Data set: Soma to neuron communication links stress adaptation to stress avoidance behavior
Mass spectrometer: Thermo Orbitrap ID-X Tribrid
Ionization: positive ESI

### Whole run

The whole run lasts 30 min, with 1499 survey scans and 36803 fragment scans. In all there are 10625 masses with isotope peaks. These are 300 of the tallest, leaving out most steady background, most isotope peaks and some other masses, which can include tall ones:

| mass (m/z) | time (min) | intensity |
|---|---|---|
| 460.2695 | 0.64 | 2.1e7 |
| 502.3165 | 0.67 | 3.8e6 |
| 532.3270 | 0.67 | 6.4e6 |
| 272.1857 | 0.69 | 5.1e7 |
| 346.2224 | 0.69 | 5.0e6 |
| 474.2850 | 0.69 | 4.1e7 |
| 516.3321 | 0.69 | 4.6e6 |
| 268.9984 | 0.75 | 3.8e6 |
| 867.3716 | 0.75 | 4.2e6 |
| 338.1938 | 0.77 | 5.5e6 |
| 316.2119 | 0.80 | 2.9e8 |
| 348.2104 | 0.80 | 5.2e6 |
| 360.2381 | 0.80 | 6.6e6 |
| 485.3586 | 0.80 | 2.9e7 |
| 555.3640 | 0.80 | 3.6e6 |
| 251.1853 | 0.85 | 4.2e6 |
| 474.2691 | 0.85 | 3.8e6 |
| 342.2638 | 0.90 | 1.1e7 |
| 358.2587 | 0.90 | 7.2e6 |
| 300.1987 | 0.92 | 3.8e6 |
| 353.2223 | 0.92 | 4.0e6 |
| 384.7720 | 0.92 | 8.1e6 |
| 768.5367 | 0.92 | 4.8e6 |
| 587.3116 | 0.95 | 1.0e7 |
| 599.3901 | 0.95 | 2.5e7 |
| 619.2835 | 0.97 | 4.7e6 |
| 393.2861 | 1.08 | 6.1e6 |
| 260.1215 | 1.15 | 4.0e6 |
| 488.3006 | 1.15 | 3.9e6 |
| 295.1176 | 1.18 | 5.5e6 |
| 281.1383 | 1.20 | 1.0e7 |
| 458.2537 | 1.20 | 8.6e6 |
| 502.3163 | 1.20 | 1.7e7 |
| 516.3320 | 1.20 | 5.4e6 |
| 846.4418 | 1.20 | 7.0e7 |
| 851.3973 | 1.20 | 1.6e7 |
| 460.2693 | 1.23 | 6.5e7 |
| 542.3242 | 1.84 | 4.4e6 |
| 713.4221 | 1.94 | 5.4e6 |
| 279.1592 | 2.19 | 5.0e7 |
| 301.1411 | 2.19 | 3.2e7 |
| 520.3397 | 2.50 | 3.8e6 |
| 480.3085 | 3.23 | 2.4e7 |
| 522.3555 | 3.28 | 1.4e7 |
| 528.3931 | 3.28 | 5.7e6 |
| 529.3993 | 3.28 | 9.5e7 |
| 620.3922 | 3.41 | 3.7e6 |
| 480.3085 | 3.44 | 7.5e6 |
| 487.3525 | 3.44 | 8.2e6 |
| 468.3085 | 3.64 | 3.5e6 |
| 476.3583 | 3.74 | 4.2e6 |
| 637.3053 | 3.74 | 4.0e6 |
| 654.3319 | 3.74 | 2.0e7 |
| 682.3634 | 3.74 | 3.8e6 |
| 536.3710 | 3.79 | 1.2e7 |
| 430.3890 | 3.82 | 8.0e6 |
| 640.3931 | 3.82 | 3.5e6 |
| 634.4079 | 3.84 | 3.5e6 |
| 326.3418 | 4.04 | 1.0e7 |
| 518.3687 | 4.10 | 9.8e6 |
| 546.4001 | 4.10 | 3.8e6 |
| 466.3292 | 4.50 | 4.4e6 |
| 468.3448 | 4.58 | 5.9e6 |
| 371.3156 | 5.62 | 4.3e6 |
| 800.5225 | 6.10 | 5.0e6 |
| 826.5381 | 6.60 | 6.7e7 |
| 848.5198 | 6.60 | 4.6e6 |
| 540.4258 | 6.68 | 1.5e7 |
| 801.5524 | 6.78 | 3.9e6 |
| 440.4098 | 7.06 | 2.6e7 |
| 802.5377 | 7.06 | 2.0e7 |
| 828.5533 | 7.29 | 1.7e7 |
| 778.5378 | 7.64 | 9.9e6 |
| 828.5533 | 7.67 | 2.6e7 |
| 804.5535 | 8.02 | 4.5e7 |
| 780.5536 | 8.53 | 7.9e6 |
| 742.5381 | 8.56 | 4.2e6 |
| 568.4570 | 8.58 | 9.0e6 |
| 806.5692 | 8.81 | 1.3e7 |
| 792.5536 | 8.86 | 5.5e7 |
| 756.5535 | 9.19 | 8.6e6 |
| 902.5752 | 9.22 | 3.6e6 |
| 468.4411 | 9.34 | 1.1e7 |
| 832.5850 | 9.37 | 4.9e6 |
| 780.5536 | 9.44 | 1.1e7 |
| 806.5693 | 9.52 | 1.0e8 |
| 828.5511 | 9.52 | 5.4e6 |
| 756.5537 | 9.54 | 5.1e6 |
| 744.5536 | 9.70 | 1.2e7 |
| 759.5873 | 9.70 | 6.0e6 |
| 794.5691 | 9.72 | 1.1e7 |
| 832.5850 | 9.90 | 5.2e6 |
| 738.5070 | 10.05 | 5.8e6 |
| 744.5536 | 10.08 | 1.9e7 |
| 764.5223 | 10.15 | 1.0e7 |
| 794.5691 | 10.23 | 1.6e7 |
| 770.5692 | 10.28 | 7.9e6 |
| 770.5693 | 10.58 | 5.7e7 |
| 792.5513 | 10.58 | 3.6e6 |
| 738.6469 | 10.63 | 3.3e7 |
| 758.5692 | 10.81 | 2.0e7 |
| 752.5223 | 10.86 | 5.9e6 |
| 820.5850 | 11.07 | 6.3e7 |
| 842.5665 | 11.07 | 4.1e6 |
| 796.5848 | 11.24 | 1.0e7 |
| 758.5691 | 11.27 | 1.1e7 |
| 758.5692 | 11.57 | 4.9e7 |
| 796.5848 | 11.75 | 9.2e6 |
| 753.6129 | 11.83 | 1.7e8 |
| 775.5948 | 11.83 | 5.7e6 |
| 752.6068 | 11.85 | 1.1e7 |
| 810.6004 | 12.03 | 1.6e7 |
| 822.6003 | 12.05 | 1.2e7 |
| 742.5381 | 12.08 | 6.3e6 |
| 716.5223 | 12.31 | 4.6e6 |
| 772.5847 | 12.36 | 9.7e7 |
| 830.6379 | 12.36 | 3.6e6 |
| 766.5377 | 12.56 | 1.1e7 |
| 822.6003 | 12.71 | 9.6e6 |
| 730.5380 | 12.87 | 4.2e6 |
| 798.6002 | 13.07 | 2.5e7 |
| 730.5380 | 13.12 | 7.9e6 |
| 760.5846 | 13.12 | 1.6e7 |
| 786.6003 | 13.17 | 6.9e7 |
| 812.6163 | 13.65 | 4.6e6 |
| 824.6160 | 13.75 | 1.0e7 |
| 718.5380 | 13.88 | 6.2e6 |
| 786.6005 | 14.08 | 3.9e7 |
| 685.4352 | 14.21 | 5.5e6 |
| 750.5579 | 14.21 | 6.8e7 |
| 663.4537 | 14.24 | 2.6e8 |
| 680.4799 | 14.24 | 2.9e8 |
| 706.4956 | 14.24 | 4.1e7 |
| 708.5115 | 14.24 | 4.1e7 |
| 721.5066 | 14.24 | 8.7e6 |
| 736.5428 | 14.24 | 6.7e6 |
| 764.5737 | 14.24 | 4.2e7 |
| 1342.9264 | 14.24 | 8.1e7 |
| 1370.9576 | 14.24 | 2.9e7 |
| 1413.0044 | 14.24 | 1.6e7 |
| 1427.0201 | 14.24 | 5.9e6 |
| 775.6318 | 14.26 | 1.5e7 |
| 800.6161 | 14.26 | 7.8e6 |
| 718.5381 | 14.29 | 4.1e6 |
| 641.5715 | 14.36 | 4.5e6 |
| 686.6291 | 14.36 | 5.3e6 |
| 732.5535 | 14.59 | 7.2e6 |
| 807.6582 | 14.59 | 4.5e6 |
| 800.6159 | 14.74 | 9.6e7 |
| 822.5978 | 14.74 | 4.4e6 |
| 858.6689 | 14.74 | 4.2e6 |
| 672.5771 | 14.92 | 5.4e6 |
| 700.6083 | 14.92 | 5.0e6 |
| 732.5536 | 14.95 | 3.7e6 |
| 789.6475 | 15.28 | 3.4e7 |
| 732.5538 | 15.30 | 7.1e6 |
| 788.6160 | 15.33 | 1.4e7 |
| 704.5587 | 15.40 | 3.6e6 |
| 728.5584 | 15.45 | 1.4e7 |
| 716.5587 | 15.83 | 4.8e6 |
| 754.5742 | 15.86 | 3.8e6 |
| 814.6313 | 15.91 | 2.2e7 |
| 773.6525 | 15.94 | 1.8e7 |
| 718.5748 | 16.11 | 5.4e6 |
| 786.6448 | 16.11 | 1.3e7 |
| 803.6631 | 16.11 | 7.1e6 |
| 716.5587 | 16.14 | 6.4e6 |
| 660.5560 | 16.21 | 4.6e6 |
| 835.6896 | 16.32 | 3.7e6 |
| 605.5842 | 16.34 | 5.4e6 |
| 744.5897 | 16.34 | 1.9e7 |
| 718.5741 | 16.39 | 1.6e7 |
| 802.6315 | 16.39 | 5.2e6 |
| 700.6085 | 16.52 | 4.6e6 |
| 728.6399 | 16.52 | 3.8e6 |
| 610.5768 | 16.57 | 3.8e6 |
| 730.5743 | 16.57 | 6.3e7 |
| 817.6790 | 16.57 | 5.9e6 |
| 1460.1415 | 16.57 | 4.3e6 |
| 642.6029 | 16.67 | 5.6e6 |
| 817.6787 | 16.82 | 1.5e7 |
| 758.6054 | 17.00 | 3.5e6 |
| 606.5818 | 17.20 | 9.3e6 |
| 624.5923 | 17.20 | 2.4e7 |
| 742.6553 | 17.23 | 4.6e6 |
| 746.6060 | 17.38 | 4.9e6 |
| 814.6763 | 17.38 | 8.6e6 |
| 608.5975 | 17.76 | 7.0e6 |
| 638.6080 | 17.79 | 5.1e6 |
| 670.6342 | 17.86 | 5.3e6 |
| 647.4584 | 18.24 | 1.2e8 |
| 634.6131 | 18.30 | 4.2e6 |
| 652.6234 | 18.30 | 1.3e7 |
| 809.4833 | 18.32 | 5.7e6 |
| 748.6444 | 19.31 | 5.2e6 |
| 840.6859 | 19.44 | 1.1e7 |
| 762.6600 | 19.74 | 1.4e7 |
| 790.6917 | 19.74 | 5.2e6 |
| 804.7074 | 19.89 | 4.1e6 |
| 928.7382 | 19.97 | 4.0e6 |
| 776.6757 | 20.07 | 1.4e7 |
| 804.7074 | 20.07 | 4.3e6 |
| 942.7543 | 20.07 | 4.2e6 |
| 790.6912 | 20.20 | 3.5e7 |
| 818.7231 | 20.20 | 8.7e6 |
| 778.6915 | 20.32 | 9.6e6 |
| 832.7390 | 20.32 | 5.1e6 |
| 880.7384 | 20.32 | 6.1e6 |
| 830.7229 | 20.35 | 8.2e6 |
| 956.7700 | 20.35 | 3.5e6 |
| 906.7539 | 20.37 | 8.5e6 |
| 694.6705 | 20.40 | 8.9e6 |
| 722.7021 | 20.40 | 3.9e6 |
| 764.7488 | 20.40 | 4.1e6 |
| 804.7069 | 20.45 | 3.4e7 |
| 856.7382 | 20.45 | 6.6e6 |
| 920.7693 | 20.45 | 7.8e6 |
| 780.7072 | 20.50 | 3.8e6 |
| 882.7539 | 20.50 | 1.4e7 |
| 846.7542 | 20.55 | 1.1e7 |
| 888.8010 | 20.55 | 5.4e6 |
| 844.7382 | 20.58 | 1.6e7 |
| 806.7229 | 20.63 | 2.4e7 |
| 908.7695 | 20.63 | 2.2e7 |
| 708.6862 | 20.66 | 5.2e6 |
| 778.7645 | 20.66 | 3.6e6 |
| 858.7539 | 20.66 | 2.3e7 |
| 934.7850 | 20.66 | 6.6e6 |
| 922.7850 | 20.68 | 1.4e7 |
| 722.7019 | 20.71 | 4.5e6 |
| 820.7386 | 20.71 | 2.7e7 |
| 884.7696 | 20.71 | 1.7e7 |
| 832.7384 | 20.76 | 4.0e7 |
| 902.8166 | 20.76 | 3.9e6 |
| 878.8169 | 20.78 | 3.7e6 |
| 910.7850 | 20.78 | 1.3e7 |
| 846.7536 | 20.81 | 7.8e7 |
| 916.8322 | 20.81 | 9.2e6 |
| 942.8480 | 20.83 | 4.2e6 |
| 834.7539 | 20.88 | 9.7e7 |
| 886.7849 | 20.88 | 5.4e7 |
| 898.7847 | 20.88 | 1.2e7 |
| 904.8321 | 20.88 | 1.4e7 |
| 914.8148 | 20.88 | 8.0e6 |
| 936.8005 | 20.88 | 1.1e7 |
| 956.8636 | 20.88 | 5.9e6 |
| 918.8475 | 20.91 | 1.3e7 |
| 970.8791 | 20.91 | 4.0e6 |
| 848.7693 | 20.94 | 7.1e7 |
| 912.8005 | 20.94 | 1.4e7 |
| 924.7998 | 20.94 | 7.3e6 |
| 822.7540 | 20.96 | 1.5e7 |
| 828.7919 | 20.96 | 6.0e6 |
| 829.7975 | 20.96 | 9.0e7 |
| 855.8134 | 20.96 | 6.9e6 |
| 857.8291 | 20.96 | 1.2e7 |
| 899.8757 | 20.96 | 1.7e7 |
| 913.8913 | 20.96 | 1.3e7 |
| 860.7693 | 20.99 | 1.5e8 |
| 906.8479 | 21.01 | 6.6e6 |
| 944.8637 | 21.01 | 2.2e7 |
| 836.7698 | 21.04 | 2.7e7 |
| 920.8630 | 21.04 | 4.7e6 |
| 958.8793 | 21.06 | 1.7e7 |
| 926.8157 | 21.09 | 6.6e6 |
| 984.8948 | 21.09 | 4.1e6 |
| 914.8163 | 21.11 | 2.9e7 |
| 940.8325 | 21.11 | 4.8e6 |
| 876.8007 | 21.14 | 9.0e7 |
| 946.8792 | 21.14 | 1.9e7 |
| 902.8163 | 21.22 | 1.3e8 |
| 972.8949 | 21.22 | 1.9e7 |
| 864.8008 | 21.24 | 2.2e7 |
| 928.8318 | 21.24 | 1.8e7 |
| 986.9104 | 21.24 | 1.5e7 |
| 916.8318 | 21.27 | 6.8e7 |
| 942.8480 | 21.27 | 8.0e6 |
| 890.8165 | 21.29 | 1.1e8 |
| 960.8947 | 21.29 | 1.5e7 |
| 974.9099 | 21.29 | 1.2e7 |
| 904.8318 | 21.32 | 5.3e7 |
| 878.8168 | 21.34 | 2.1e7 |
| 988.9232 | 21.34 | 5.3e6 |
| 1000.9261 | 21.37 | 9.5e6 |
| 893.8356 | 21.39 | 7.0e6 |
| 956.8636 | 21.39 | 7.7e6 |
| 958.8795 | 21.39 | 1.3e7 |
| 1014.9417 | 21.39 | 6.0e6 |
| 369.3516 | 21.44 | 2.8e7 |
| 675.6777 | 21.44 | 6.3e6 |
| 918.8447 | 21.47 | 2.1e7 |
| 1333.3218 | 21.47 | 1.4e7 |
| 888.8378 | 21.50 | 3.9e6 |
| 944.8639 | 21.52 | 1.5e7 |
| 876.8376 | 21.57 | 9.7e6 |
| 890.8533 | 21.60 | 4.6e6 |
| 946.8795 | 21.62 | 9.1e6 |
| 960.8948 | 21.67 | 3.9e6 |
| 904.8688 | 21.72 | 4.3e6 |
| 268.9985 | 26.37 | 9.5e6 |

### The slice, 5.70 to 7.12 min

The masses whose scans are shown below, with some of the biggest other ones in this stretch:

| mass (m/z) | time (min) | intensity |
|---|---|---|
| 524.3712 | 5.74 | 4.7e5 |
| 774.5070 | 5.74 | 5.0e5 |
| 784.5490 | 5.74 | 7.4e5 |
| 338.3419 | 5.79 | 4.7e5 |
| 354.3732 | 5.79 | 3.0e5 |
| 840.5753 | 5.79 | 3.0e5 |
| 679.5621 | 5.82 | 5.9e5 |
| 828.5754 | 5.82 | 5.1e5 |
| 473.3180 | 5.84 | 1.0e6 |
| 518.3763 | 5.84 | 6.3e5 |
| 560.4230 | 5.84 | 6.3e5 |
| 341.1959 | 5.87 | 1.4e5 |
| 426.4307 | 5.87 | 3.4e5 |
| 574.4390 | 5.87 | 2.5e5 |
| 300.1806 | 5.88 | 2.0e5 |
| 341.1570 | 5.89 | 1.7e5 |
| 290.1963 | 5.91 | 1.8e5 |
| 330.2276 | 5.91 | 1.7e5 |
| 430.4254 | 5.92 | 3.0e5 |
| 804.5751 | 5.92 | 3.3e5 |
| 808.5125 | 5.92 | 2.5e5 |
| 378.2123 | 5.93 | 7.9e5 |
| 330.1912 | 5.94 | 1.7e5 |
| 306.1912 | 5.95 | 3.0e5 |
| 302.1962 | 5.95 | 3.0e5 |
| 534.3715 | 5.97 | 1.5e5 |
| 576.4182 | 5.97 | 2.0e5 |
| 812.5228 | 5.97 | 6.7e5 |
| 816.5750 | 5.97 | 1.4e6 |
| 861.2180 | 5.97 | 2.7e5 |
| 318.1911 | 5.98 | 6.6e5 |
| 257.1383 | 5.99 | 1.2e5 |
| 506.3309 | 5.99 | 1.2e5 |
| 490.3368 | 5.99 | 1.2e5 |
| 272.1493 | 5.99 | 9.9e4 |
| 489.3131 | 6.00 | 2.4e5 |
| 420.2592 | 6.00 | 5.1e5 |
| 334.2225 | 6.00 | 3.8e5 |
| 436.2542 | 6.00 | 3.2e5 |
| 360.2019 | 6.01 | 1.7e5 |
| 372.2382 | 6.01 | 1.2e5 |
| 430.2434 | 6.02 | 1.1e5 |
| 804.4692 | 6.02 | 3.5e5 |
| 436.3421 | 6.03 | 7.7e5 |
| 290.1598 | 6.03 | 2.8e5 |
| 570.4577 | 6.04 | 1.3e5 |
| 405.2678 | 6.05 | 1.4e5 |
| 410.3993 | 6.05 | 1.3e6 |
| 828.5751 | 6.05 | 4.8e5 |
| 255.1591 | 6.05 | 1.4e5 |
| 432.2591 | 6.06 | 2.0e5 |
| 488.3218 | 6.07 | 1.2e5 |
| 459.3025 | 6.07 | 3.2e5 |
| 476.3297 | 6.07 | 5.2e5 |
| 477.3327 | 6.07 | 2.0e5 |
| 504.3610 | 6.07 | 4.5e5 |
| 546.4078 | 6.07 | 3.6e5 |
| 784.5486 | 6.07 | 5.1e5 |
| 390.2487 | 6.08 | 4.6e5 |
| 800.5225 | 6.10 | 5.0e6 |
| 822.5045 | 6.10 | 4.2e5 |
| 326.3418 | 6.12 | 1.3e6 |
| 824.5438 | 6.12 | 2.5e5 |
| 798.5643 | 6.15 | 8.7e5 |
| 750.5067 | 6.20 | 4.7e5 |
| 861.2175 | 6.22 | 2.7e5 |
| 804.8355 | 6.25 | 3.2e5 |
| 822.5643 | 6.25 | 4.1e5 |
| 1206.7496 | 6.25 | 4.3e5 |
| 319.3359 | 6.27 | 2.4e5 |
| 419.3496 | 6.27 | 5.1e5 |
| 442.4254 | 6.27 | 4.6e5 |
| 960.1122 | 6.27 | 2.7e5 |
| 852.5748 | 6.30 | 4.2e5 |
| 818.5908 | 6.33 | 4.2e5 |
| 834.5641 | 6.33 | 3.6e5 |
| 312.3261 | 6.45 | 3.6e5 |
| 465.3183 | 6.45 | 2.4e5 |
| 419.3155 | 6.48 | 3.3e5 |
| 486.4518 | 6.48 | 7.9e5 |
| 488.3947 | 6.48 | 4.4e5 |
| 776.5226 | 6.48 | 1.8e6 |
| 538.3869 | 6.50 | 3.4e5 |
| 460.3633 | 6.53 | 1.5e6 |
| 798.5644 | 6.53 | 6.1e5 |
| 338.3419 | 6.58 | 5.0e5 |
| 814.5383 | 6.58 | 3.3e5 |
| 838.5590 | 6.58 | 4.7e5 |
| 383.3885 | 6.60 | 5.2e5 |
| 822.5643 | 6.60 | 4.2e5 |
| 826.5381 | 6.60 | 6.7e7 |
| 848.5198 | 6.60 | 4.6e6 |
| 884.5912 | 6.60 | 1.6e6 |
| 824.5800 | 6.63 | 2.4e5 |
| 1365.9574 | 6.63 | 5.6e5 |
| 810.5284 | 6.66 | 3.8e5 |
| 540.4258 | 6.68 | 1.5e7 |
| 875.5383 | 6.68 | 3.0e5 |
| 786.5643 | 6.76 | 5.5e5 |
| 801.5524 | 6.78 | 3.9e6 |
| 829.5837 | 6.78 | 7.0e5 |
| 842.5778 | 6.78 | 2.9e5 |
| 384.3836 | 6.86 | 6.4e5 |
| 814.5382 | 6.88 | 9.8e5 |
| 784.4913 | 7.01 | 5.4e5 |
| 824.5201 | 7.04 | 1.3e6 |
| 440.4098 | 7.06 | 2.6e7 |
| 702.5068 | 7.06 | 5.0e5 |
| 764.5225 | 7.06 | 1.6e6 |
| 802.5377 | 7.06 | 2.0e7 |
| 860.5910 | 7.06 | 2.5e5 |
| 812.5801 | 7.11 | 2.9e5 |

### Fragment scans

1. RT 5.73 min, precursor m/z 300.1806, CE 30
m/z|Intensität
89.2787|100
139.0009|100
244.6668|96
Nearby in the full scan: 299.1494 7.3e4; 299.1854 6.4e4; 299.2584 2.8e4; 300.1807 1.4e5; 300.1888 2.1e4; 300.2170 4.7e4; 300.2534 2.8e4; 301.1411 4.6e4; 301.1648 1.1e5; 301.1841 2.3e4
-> Ion formula probably C15H26NO5+. This ion alone may not settle the call. Much of the strong signal is not assigned to this ion.

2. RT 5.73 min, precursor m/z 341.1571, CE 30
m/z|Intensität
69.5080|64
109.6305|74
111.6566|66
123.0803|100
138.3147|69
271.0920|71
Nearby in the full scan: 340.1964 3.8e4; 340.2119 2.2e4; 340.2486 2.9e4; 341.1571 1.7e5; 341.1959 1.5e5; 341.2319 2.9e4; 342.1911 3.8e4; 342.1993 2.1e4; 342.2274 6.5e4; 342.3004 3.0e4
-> Ion formula probably C15H26NaO7+. This ion alone may not settle the call. Much of the strong signal is not assigned to this ion. The spectrum may be mixed.

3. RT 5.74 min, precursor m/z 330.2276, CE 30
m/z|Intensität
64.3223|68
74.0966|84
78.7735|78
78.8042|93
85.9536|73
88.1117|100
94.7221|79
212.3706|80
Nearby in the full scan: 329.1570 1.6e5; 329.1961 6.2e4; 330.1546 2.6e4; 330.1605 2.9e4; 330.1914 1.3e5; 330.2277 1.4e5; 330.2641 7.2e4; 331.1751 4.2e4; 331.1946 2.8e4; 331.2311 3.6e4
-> Ion formula probably C17H32NO5+. This scan alone may not settle the call. Much of the strong signal is not assigned to this ion. The spectrum may be mixed.

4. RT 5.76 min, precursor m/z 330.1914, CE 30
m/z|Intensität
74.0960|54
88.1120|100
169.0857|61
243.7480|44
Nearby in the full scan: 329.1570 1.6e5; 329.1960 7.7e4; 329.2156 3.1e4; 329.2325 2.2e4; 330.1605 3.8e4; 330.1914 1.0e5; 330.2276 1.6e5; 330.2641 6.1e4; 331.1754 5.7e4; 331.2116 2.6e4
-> Ion formula C16H28NO6+; adduct and structure open. (p = 0.93).
Assigned peaks:
  169.0857 = C9H13O3+

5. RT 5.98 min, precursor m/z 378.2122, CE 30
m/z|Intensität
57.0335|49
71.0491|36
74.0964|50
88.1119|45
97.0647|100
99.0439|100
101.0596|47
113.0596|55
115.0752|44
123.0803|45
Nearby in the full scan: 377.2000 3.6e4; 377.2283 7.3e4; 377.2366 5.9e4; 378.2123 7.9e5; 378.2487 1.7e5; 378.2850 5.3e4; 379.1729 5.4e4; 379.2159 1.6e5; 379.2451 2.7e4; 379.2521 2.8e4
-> Ion formula C17H32NO8+; adduct and structure open. (p = 0.91).
Assigned peaks:
  123.0803 = C8H11O+
  115.0752 = C6H11O2+
  113.0596 = C6H9O2+
  101.0596 = C5H9O2+
  99.0439 = C5H7O2+
  97.0647 = C6H9O+
  71.0491 = C4H7O+
  57.0335 = C3H5O+

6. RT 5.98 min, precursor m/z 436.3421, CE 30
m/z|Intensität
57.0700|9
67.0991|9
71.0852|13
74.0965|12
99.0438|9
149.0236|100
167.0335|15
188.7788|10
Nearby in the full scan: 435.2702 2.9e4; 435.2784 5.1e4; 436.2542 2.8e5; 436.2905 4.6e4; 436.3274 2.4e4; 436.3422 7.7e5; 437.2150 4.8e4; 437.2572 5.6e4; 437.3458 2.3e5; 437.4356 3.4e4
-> Ion C26H46NO4+, likely [M+NH4]+ of C26H42O4; structure open. (p = 0.95). Class: Benzene and substituted derivatives.
Assigned peaks:
  167.0335 = C8H7O4+
  149.0236 = C8H5O3+
  99.0438 = C5H7O2+
  71.0852 = C5H11+
  57.0700 = C4H9+

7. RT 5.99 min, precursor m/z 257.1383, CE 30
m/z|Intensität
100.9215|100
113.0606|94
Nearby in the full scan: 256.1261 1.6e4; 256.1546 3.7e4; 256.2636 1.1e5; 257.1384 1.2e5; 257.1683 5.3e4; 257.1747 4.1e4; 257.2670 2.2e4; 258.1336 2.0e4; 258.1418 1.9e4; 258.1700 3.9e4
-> Ion formula C13H21O5+; adduct and structure open. This ion alone may not settle the call. The spectrum may be mixed.

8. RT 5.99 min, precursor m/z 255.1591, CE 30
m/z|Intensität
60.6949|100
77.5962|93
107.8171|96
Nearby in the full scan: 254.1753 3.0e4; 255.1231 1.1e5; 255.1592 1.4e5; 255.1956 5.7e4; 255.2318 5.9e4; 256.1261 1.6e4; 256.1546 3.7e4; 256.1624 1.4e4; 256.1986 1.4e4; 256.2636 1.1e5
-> Ion formula C14H23O4+; adduct and structure open. This scan alone may not settle the call. Much of the strong signal is not assigned to this ion. The spectrum may be mixed.

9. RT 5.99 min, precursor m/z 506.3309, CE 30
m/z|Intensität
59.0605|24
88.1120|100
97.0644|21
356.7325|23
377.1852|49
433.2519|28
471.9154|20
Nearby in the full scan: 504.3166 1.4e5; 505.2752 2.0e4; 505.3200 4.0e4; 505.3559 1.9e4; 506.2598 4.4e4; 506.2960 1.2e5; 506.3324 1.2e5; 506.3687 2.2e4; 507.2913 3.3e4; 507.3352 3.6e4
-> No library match. No formula scored well. By mass alone: 97.0644 C6H9O+, 88.1120 C5H14N+, 59.0605 C2H7N2+. The spectrum may be mixed.

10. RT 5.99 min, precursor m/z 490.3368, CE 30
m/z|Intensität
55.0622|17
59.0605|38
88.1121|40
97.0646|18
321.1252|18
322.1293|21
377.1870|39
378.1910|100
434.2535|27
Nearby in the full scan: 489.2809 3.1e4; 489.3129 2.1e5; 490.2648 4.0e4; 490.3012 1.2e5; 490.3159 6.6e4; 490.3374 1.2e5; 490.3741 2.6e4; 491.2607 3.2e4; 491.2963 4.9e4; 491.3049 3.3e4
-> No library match. No formula scored well. By mass alone: 97.0646 C6H9O+, 88.1121 C5H14N+, 59.0605 C2H7N2+. The spectrum may be mixed.

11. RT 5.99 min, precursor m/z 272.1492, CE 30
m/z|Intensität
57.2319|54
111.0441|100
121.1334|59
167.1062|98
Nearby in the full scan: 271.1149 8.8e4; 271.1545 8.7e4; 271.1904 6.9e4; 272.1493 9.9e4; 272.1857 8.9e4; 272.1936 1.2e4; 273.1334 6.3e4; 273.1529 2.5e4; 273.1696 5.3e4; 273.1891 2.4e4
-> Ion C13H22NO5+, likely [M+NH4]+ of C13H18O5; structure open. This scan alone may not settle the call. (p = 0.86) The spectrum may be mixed.
Assigned peaks:
  167.1062 = C10H15O2+
  111.0441 = C6H7O2+

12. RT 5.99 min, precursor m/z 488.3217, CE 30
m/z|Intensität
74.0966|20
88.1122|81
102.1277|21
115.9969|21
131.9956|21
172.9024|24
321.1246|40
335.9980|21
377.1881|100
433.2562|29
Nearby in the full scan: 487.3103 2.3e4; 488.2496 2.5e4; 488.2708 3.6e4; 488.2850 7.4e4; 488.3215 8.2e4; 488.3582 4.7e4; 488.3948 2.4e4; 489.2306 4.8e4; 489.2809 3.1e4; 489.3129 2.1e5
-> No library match. No formula scored well. By mass alone: 102.1277 C6H16N+, 88.1122 C5H14N+, 74.0966 C4H12N+. The spectrum may be mixed.

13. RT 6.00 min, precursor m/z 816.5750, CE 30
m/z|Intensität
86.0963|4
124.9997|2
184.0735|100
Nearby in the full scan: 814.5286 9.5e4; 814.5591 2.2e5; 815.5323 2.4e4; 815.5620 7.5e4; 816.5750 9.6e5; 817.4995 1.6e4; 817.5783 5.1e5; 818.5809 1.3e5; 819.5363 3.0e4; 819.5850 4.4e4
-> Ion formula probably C44H83NO10P+. (p = 0.81). Class: Glycerophospholipids.
Assigned peaks:
  184.0735 = C5H15NO4P+

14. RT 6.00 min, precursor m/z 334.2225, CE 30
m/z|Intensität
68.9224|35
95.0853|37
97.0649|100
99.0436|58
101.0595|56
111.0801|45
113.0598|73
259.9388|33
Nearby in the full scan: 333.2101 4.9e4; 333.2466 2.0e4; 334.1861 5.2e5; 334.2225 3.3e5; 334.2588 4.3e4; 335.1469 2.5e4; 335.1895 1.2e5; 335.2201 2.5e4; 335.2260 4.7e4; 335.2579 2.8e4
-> Ion formula C16H32NO6+; adduct and structure open. (p = 0.92).
Assigned peaks:
  113.0598 = C6H9O2+
  111.0801 = C7H11O+
  101.0595 = C5H9O2+
  99.0436 = C5H7O2+
  97.0649 = C6H9O+
  95.0853 = C7H11+

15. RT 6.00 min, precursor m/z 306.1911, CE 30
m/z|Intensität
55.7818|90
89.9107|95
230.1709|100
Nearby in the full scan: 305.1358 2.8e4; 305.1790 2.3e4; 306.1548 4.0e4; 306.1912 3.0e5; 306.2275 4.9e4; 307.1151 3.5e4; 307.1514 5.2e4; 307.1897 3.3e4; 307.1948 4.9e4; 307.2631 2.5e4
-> Ion formula probably C14H28NO6+. This scan alone may not settle the call. Much of the strong signal is not assigned to this ion.

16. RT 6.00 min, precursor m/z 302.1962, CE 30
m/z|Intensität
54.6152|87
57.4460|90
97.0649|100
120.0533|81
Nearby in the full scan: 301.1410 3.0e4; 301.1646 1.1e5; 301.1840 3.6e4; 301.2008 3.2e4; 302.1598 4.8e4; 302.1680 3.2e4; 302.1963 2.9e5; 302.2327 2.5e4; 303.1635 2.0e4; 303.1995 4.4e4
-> Ion formula probably C15H28NO5+. This scan alone may not settle the call. Much of the strong signal is not assigned to this ion.

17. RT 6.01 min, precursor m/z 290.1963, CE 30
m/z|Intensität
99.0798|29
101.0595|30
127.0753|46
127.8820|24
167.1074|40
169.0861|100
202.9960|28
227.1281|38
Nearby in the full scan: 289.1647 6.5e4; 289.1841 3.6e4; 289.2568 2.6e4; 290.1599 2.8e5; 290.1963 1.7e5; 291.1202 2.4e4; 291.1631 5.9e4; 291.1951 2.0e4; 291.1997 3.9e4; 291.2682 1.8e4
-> Ion C14H28NO5+, likely [M+NH4]+ of C14H24O5; structure open. Much of the strong signal is not assigned to this ion. The spectrum may be mixed.

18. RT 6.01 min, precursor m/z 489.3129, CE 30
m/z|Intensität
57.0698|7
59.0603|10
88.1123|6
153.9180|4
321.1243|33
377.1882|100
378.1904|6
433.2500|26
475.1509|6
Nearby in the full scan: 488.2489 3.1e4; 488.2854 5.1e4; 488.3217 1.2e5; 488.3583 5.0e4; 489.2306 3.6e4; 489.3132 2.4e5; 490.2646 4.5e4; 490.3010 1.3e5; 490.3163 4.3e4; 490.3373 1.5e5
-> Ion C29H46O4P+, likely [M+H]+ of C29H45O4P; structure open.

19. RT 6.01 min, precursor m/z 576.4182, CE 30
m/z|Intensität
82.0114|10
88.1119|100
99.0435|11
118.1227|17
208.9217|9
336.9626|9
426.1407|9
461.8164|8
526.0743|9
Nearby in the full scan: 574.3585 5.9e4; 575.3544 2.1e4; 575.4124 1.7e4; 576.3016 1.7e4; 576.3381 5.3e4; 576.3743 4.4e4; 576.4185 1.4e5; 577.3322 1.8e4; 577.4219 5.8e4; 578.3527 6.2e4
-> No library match. Ranked ion formulas (unconfirmed): C34H59NO4P+, score 0.13. By mass alone: 118.1227 C6H16NO+, 99.0435 C5H7O2+, 88.1119 C5H14N+.

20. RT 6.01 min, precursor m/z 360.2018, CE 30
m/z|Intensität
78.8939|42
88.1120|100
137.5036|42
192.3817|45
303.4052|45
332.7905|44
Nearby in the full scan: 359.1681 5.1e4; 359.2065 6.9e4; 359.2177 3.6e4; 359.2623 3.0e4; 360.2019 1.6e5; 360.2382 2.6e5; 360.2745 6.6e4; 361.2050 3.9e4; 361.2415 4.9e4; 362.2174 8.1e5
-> Ion formula probably C17H30NO7+. This ion alone may not settle the call. Much of the strong signal is not assigned to this ion. The spectrum may be mixed.

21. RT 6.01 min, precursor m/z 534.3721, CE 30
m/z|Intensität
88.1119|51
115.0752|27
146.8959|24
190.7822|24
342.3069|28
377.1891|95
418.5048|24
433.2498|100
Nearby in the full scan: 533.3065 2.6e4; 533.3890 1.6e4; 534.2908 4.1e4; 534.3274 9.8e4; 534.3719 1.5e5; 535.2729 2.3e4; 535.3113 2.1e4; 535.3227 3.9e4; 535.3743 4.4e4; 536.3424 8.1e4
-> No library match. No formula scored well. By mass alone: 115.0752 C6H11O2+, 88.1119 C5H14N+.

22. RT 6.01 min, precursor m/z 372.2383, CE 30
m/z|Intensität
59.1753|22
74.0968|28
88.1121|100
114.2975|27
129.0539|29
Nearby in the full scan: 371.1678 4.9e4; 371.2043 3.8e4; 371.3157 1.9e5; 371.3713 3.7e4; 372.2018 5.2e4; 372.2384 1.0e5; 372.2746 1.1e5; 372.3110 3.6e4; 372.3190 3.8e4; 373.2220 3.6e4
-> Ion formula probably C19H34NO6+. This scan alone may not settle the call. (p = 0.70) The spectrum may be mixed.
Assigned peaks:
  129.0539 = C6H9O3+
  88.1121 = C5H14N+
  74.0968 = C4H12N+

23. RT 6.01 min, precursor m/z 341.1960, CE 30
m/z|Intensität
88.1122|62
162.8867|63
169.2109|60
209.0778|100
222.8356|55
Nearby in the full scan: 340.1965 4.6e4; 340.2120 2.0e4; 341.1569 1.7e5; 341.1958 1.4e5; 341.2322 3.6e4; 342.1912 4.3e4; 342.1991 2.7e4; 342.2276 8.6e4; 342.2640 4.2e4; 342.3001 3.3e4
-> Ion formula probably C18H29O6+. This ion alone may not settle the call. Much of the strong signal is not assigned to this ion. The spectrum may be mixed.

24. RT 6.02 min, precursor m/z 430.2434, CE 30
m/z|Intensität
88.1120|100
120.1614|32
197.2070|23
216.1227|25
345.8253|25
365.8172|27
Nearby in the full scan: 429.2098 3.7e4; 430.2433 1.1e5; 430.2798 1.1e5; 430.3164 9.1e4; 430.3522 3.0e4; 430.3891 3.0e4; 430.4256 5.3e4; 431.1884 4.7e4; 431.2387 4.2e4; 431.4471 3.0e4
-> Ion formula probably C21H36NO8+. This ion alone may not settle the call. (p = 0.75) The spectrum may be mixed.
Assigned peaks:
  216.1227 = C10H18NO4+
  88.1120 = C5H14N+

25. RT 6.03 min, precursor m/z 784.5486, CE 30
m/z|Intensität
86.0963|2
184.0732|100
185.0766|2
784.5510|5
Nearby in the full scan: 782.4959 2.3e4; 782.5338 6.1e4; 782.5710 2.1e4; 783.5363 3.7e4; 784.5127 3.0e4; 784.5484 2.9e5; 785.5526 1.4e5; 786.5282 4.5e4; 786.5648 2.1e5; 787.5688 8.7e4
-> Ion formula probably C43H79NO9P+.
Assigned peaks:
  784.5510 = precursor
  184.0732 = C5H15NO4P+

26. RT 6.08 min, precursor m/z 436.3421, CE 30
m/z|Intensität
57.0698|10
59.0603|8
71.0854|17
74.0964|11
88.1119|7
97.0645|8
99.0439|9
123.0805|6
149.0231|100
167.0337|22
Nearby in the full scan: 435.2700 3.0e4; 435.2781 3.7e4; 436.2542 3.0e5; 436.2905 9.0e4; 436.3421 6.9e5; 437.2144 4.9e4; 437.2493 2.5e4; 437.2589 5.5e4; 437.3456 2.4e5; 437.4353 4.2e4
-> Ion C26H46NO4+, likely [M+NH4]+ of C26H42O4; structure open. (p = 0.95). Class: Benzene and substituted derivatives.
Assigned peaks:
  167.0337 = C8H7O4+
  149.0231 = C8H5O3+
  123.0805 = C8H11O+
  99.0439 = C5H7O2+
  97.0645 = C6H9O+
  71.0854 = C5H11+
  57.0698 = C4H9+

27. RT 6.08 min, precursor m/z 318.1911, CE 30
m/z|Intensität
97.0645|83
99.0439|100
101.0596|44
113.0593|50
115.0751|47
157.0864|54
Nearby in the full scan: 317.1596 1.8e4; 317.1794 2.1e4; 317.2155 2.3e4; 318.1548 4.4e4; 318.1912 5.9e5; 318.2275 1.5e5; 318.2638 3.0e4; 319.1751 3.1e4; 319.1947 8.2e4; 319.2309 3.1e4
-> Ion C15H28NO6+, likely [M+NH4]+ of C15H24O6; structure open. (p = 0.91).
Assigned peaks:
  157.0864 = C8H13O3+
  115.0751 = C6H11O2+
  113.0593 = C6H9O2+
  101.0596 = C5H9O2+
  99.0439 = C5H7O2+
  97.0645 = C6H9O+

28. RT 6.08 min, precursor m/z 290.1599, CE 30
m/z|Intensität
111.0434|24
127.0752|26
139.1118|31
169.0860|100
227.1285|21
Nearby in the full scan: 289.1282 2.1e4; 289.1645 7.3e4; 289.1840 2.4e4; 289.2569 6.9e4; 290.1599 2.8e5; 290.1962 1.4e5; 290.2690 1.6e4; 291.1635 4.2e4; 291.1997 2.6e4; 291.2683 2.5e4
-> Ion formula C13H24NO6+; adduct and structure open. (p = 0.93).
Assigned peaks:
  169.0860 = C9H13O3+
  139.1118 = C9H15O+
  127.0752 = C7H11O2+
  111.0434 = C6H7O2+

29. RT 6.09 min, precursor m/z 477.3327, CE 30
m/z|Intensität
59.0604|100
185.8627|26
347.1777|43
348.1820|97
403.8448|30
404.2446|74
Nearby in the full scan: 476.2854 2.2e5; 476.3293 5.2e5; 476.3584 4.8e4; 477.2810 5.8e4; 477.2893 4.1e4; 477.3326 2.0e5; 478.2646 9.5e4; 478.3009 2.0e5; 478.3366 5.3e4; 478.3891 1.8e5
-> Ion formula probably C28H47NO3P+. The selected precursor is its M+1 isotope peak.

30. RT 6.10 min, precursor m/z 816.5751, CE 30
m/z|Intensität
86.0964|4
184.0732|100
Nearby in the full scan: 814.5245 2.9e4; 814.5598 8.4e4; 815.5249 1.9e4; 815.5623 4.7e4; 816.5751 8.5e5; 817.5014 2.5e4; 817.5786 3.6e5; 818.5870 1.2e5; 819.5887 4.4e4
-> Likely the lipid PC 36:3;O2 (C44H82NO10P, [M+H]+). (p = 0.88).
Assigned peaks:
  184.0732 = C5H15NO4P+

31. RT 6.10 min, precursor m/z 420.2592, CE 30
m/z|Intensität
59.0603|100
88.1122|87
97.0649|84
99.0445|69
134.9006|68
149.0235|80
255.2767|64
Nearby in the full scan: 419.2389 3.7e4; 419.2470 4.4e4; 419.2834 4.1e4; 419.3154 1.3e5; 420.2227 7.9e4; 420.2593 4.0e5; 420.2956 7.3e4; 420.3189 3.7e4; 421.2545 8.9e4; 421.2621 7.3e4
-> Ion formula probably C20H38NO8+. This scan alone may not settle the call. (p = 0.83).
Assigned peaks:
  149.0235 = C8H5O3+
  99.0445 = C5H7O2+
  97.0649 = C6H9O+
  88.1122 = C5H14N+

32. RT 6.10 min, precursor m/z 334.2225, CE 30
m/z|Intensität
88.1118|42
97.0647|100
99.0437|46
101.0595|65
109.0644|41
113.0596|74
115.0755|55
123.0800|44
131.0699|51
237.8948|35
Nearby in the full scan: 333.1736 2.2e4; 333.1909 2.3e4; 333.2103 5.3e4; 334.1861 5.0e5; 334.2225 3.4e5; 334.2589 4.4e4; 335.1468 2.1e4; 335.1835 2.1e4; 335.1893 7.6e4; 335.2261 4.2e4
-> Ion formula C16H32NO6+; adduct and structure open. (p = 0.96).
Assigned peaks:
  131.0699 = C6H11O3+
  123.0800 = C8H11O+
  115.0755 = C6H11O2+
  113.0596 = C6H9O2+
  109.0644 = C7H9O+
  101.0595 = C5H9O2+
  99.0437 = C5H7O2+
  97.0647 = C6H9O+

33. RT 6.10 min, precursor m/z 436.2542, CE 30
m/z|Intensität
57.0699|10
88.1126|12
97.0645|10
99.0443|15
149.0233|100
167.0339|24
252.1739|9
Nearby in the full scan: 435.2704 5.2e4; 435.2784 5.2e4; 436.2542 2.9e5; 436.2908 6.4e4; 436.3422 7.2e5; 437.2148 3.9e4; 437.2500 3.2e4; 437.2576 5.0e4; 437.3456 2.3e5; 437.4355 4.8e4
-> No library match. No formula scored well. By mass alone: 99.0443 C5H7O2+, 97.0645 C6H9O+, 57.0699 C4H9+. The spectrum may be mixed.

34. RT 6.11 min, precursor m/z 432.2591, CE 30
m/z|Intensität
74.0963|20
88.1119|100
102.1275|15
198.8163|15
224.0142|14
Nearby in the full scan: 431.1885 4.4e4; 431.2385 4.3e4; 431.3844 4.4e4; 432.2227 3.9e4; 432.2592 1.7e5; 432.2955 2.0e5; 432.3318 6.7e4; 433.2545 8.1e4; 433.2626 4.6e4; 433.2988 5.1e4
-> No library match. No formula scored well. By mass alone: 102.1275 C6H16N+, 88.1119 C5H14N+, 74.0963 C4H12N+. The spectrum may be mixed.

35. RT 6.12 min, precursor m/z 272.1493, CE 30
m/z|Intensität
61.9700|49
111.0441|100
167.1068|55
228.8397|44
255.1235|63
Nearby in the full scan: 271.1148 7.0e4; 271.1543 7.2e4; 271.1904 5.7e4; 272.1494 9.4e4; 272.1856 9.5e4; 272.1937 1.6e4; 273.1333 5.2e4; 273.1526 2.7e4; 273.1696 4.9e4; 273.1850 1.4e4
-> Ion formula C13H22NO5+; adduct and structure open. This scan alone may not settle the call. The spectrum may be mixed.

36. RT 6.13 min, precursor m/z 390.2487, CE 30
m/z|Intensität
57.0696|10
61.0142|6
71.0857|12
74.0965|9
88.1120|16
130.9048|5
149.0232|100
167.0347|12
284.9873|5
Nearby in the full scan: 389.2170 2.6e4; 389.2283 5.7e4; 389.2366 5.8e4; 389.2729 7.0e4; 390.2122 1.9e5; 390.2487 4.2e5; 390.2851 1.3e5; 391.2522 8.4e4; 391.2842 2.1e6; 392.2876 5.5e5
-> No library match. No formula scored well. By mass alone: 88.1120 C5H14N+, 74.0965 C4H12N+, 71.0857 C5H11+, 57.0696 C4H9+.

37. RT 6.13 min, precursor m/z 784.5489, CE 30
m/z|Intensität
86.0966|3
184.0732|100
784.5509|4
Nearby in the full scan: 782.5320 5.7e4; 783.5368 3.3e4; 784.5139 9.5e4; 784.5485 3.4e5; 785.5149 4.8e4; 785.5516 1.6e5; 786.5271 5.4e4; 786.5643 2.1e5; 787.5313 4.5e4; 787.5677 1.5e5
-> Ion formula probably C43H79NO9P+.
Assigned peaks:
  784.5509 = precursor
  184.0732 = C5H15NO4P+

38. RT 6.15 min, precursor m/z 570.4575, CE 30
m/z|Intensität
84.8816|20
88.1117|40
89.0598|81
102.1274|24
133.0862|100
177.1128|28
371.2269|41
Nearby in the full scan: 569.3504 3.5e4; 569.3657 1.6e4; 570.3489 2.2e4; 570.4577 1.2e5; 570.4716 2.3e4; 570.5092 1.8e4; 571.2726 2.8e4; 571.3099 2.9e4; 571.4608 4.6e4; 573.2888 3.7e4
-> Ion formula C29H64NO9+; adduct and structure open. (p = 0.97). Class: Organooxygen compounds.
Assigned peaks:
  371.2269 = C16H35O9+
  177.1128 = C8H17O4+
  133.0862 = C6H13O3+
  89.0598 = C4H9O2+

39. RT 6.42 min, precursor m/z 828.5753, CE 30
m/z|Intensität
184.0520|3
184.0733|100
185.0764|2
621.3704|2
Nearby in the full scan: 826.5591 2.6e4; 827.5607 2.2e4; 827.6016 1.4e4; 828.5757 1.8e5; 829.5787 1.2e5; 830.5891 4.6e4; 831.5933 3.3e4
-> Ion formula probably C45H83NO10P+. This scan alone may not settle the call. (p = 0.71).
Assigned peaks:
  184.0733 = C5H15NO4P+

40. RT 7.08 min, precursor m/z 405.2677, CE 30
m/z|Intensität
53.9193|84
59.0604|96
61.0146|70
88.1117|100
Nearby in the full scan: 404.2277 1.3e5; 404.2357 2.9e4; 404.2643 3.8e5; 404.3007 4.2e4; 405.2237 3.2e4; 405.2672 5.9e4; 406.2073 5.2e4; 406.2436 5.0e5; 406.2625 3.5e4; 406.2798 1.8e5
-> Ion formula probably C20H38NO7+. The selected precursor is its M+1 isotope peak.

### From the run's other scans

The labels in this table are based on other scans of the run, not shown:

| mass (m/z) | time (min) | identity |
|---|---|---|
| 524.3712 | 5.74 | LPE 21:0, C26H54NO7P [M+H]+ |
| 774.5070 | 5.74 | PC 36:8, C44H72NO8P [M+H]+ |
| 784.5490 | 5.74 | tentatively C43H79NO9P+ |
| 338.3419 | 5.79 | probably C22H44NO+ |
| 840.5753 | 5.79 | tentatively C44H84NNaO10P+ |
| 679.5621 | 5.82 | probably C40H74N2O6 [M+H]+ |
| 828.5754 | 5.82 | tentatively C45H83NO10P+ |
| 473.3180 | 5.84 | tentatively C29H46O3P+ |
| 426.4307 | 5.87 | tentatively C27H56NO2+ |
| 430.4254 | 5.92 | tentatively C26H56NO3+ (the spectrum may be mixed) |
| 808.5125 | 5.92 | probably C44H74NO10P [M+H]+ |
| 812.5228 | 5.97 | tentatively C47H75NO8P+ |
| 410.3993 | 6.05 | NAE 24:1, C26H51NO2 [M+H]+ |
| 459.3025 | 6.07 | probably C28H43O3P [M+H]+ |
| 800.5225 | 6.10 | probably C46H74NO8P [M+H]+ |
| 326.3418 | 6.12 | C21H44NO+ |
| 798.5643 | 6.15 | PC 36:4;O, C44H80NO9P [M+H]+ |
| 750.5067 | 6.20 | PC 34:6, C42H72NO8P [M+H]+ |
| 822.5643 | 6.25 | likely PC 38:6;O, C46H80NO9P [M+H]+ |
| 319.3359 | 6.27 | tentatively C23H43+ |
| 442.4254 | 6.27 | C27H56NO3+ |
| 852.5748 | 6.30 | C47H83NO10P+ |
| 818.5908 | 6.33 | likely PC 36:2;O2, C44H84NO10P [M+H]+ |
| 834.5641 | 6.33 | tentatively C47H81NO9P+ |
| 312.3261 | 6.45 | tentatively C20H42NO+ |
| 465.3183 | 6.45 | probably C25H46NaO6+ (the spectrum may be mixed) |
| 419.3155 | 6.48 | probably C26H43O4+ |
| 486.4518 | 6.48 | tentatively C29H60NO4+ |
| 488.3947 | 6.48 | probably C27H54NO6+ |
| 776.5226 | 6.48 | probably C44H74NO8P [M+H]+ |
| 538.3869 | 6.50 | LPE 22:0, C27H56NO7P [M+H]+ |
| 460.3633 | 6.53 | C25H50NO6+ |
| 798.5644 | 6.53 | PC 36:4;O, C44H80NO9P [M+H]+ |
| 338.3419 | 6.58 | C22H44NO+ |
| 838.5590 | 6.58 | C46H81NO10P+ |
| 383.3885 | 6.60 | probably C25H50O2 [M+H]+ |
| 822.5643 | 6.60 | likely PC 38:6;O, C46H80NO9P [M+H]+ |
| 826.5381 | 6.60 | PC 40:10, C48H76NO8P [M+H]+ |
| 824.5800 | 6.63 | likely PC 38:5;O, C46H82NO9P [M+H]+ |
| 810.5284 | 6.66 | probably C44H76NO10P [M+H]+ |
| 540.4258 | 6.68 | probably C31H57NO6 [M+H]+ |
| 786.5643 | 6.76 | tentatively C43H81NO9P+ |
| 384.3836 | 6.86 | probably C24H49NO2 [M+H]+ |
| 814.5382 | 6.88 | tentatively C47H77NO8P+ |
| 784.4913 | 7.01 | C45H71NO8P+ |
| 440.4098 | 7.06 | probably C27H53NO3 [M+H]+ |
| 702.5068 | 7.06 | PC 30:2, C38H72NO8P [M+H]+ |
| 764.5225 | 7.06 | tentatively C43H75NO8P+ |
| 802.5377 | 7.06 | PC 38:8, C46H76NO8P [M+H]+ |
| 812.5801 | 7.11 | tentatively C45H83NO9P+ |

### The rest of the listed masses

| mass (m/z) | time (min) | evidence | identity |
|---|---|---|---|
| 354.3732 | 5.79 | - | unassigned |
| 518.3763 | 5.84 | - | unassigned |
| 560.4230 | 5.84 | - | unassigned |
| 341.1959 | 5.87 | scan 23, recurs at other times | tentatively C18H29O6+ (the spectrum may be mixed) (perhaps background, or a peak's tail) |
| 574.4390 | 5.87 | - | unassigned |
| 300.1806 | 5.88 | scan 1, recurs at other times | tentatively C15H26NO5+ (the spectrum may be mixed) (perhaps background, or a peak's tail) |
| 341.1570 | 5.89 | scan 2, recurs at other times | tentatively C15H26NaO7+ (the spectrum may be mixed) (perhaps background, or a peak's tail) |
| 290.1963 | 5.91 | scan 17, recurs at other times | probably C14H24O5 [M+NH4]+ (the spectrum may be mixed) (perhaps background, or a peak's tail) |
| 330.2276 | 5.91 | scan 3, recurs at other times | tentatively C17H32NO5+ (the spectrum may be mixed) (perhaps background, or a peak's tail) |
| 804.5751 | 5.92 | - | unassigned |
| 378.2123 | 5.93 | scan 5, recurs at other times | C17H32NO8+ (perhaps background, or a peak's tail) |
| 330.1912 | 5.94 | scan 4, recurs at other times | C16H28NO6+ (perhaps background, or a peak's tail) |
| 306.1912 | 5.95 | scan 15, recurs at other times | tentatively C14H28NO6+ (the spectrum may be mixed) (perhaps background, or a peak's tail) |
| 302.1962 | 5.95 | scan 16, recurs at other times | tentatively C15H28NO5+ (the spectrum may be mixed) (perhaps background, or a peak's tail) |
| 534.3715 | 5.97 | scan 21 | unassigned |
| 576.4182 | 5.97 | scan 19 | unassigned |
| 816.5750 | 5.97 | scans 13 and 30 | likely PC 36:3;O2, C44H82NO10P [M+H]+ |
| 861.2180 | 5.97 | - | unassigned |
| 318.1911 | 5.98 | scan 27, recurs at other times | probably C15H24O6 [M+NH4]+ (perhaps background, or a peak's tail) |
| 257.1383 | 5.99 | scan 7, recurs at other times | probably C13H21O5+ (the spectrum may be mixed) (perhaps background, or a peak's tail) |
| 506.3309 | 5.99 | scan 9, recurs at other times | unassigned (perhaps background, or a peak's tail) |
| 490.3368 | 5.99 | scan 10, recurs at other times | unassigned (perhaps background, or a peak's tail) |
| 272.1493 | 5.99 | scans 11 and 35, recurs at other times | probably C13H18O5 [M+NH4]+ (the spectrum may be mixed) (perhaps background, or a peak's tail) |
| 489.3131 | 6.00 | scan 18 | probably C29H45O4P [M+H]+ |
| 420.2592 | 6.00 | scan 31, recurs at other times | tentatively C20H38NO8+ (perhaps background, or a peak's tail) |
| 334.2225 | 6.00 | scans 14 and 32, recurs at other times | C16H32NO6+ (perhaps background, or a peak's tail) |
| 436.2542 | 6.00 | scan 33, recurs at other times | unassigned (perhaps background, or a peak's tail) |
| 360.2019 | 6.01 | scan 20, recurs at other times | tentatively C17H30NO7+ (the spectrum may be mixed) (perhaps background, or a peak's tail) |
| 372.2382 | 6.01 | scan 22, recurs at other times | tentatively C19H34NO6+ (the spectrum may be mixed) (perhaps background, or a peak's tail) |
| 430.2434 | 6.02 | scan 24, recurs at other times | tentatively C21H36NO8+ (the spectrum may be mixed) (perhaps background, or a peak's tail) |
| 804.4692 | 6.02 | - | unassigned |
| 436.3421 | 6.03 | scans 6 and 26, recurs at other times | probably C26H42O4 [M+NH4]+ (perhaps background, or a peak's tail) |
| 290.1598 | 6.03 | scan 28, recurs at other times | C13H24NO6+ (perhaps background, or a peak's tail) |
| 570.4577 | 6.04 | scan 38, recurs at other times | C29H64NO9+ (perhaps background, or a peak's tail) |
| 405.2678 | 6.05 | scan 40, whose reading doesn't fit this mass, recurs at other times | unassigned (perhaps background, or a peak's tail) |
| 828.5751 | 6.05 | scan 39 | tentatively C45H83NO10P+ |
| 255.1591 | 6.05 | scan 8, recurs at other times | probably C14H23O4+ (the spectrum may be mixed) (perhaps background, or a peak's tail) |
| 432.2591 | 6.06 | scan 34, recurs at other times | unassigned (perhaps background, or a peak's tail) |
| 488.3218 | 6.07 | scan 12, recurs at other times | unassigned (perhaps background, or a peak's tail) |
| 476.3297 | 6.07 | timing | probably [M+NH4]+ of the molecule that gives 459.3025 (C28H43O3P) |
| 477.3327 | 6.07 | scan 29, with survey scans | probably an isotope peak of 476.3297 |
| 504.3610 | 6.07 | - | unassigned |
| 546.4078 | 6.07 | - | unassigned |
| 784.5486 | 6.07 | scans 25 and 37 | tentatively C43H79NO9P+ |
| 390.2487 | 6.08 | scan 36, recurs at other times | unassigned (perhaps background, or a peak's tail) |
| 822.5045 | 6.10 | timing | probably [M+Na]+ of the molecule that gives 800.5225 (C46H74NO8P) |
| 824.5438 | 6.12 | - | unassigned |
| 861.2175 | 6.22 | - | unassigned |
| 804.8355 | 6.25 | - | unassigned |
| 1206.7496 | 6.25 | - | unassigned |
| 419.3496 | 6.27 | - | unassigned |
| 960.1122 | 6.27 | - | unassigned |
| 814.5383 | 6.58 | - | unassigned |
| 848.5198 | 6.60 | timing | probably [M+Na]+ of the molecule that gives 826.5381 (PC 40:10) |
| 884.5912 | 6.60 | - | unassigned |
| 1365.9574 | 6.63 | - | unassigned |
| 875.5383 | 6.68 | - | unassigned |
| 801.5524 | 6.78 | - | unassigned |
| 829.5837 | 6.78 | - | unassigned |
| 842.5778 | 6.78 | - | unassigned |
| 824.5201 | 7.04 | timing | probably [M+Na]+ of the molecule that gives 802.5377 (PC 38:8) |
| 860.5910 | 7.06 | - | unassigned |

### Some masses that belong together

- At 6.07 min, 2 masses probably come from one molecule, C28H43O3P: 459.3025 [M+H]+ and 476.3297 [M+NH4]+.
- At 6.10 min, 2 masses probably come from one molecule, C46H74NO8P: 800.5225 [M+H]+ and 822.5045 [M+Na]+.
- At 6.60 min, 2 masses probably come from one molecule, PC 40:10 (C48H76NO8P): 826.5381 [M+H]+ and 848.5198 [M+Na]+.
- At 7.06 min, 2 masses probably come from one molecule, PC 38:8 (C46H76NO8P): 802.5377 [M+H]+ and 824.5201 [M+Na]+.